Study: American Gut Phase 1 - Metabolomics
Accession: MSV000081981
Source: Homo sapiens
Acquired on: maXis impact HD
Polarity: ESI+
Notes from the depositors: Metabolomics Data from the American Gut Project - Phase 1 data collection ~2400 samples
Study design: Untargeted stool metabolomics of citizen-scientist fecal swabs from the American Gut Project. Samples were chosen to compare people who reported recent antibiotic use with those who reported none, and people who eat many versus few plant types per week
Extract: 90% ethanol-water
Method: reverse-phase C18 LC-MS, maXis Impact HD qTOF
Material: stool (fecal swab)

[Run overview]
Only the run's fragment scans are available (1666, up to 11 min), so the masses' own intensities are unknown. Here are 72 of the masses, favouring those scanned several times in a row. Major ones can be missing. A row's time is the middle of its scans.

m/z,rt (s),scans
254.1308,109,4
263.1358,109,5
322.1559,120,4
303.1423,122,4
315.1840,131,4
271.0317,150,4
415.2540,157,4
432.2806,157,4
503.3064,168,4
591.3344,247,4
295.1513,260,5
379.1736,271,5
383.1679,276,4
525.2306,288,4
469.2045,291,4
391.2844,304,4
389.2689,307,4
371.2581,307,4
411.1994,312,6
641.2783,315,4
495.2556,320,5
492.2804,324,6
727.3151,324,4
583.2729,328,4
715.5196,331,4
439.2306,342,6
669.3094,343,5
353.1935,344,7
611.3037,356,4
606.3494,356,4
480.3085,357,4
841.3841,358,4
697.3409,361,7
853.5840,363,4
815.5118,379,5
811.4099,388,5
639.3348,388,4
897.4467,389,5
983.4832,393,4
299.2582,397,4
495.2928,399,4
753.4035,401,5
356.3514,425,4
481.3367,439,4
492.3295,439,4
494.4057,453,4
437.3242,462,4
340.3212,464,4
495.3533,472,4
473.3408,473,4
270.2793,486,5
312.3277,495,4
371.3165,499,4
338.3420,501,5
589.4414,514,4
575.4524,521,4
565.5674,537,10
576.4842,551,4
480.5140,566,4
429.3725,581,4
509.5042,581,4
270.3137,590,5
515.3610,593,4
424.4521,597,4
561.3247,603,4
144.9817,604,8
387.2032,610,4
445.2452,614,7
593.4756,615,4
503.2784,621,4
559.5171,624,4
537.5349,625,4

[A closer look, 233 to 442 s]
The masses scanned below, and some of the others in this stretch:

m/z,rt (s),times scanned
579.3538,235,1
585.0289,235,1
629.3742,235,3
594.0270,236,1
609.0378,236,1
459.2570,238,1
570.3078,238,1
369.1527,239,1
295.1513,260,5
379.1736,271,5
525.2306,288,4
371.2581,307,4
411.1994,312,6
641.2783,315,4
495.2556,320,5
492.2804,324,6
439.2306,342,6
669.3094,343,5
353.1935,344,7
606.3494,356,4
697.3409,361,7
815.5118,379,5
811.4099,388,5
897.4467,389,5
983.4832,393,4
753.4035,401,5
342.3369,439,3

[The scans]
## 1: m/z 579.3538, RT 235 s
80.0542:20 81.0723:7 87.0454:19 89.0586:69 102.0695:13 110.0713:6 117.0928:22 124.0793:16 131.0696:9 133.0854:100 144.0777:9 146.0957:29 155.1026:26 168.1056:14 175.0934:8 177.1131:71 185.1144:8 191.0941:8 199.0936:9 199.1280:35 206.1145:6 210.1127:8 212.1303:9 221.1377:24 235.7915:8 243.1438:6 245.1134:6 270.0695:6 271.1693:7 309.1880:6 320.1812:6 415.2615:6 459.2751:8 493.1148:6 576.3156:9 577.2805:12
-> Ion formula probably C32H51O9+. This scan alone may not settle the call.

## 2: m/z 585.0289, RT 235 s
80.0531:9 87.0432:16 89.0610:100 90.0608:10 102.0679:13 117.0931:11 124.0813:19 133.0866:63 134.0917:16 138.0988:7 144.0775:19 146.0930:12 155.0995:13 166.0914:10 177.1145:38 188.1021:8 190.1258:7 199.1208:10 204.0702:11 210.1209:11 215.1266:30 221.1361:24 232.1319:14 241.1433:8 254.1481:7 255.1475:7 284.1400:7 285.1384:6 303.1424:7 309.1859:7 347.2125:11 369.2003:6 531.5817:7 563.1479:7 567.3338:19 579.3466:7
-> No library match. No formula scored well. Small ions: 87.0432 C4H7O2+.

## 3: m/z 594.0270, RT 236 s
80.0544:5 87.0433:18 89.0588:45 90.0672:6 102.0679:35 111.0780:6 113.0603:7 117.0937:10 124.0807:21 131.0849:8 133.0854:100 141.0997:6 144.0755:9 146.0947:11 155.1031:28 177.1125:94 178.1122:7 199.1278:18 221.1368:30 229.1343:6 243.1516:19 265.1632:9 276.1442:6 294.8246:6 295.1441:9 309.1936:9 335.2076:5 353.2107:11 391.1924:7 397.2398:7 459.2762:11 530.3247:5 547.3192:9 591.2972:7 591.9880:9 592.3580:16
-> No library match. No formula scored well. Small ions: 144.0755 C5H10N3O2+, 131.0849 C10H11+, 113.0603 C6H9O2+, 89.0588 C4H9O2+, 87.0433 C4H7O2+. Commonly read as 89.0588 (polyethylene glycol unit), though other structures fit.

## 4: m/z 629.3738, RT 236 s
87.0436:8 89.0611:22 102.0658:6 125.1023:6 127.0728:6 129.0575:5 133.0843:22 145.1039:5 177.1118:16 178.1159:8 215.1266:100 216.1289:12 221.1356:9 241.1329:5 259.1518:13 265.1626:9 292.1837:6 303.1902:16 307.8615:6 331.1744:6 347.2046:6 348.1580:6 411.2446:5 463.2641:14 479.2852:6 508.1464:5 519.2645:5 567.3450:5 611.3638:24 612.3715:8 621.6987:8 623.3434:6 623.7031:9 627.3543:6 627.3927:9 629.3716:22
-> Ion C29H57O14+, likely [M+H]+ of C29H56O14; structure open. Confidence 0.80.
Fragment ions:
  87.0436 C4H7O2+
  215.1266 C11H19O4+
  265.1626 C12H25O6+
  331.1744 C16H27O7+
  347.2046 C17H31O7+
  479.2852 C23H43O10+
  519.2645 C21H43O14+
  611.3638 C29H55O13+ (loss of H2O)
  629.3716 C29H57O14+ (precursor)
Possible structures for C29H56O14 [M+H]+ (probability):
  0.46 C#CCOCCOCCOCCOCCOCCOCCOCCOCCOCCOCCOCCOCCOCCO
  0.54 not listed

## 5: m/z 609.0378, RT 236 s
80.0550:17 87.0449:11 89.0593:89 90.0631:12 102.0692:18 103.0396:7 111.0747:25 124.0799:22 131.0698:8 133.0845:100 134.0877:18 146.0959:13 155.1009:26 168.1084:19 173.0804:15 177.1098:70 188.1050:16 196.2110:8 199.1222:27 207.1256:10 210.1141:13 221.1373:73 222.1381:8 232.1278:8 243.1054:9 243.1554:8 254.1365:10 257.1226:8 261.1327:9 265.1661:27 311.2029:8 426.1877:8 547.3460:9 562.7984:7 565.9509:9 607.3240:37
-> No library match. No formula scored well. Small ions: 146.0959 C10H12N+, 103.0396 C4H7O3+, 89.0593 C4H9O2+, 87.0449 C4H7O2+. Commonly read as 89.0593 (polyethylene glycol unit), though other structures fit.

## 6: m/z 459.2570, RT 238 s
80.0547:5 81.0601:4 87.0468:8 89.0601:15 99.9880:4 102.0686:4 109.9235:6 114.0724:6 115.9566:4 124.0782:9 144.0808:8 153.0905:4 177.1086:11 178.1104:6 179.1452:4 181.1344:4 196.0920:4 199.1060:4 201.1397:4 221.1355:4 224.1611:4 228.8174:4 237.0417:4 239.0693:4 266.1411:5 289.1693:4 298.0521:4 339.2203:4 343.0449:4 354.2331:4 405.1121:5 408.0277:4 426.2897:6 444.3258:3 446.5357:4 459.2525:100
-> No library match. No formula scored well. Small ions: 144.0808 C10H10N+, 89.0601 C4H9O2+. Commonly read as 89.0601 (polyethylene glycol unit), though other structures fit.

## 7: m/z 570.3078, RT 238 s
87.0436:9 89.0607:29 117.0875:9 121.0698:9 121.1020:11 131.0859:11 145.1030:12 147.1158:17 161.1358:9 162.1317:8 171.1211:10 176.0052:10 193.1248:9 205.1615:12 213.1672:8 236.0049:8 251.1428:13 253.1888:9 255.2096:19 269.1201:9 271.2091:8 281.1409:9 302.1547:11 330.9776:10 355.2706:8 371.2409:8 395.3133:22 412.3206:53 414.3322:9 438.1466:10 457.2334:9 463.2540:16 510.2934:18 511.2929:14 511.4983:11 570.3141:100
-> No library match. No formula scored well. Small ions: 147.1158 C11H15+, 131.0859 C10H11+, 87.0436 C4H7O2+.

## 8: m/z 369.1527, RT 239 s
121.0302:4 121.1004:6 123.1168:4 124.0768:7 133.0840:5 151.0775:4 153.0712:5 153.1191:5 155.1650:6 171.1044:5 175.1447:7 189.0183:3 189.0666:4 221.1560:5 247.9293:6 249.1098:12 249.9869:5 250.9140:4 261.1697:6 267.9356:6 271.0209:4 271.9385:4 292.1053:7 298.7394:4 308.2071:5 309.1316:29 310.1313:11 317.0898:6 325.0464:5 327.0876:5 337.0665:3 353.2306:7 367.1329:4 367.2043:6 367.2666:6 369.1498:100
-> Ion formula probably C16H26NaO8+.

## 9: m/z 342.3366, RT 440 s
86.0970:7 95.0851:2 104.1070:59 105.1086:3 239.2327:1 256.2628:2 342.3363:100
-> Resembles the [M+H]+ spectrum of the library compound (CCCCCCCCCCCCCCCC(=O)NCC(C)O, m/z 314.3054); the precursor differs by +C2H4. (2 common, 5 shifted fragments) That gives C21H43NO2 ([M+H]+). Most simply C2H4 more (chain two carbons longer, or two methyls), position undetermined. Treat the relationship as a lead only.
Fragment ions:
  95.0851 C7H11+
  104.1070 C5H14NO+
  342.3363 C21H44NO2+ (precursor)

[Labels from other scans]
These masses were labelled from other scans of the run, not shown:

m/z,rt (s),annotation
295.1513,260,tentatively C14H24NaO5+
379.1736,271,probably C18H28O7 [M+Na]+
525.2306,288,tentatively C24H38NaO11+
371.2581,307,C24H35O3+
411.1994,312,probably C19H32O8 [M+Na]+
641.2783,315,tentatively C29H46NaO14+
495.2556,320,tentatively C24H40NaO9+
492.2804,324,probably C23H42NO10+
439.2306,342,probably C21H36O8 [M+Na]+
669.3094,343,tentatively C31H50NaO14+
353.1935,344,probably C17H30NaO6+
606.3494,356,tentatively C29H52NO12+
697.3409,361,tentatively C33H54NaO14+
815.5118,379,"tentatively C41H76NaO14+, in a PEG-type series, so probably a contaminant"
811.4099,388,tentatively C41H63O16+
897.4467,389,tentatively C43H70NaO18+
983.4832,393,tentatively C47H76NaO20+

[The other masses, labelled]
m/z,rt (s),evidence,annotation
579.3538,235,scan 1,"tentatively C32H51O9+, in a PEG-type series, so probably a contaminant"
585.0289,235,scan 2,unknown
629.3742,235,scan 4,"probably C29H56O14 [M+H]+, in a PEG-type series, so probably a contaminant"
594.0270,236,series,"probably a PEG-type polymer or detergent, one of a series with steps of C2H4O"
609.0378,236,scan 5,unknown
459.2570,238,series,"probably a PEG-type polymer or detergent, one of a series with steps of C2H4O"
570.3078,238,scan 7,unknown
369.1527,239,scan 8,tentatively C16H26NaO8+
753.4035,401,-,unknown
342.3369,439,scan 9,probably C21H43NO2 [M+H]+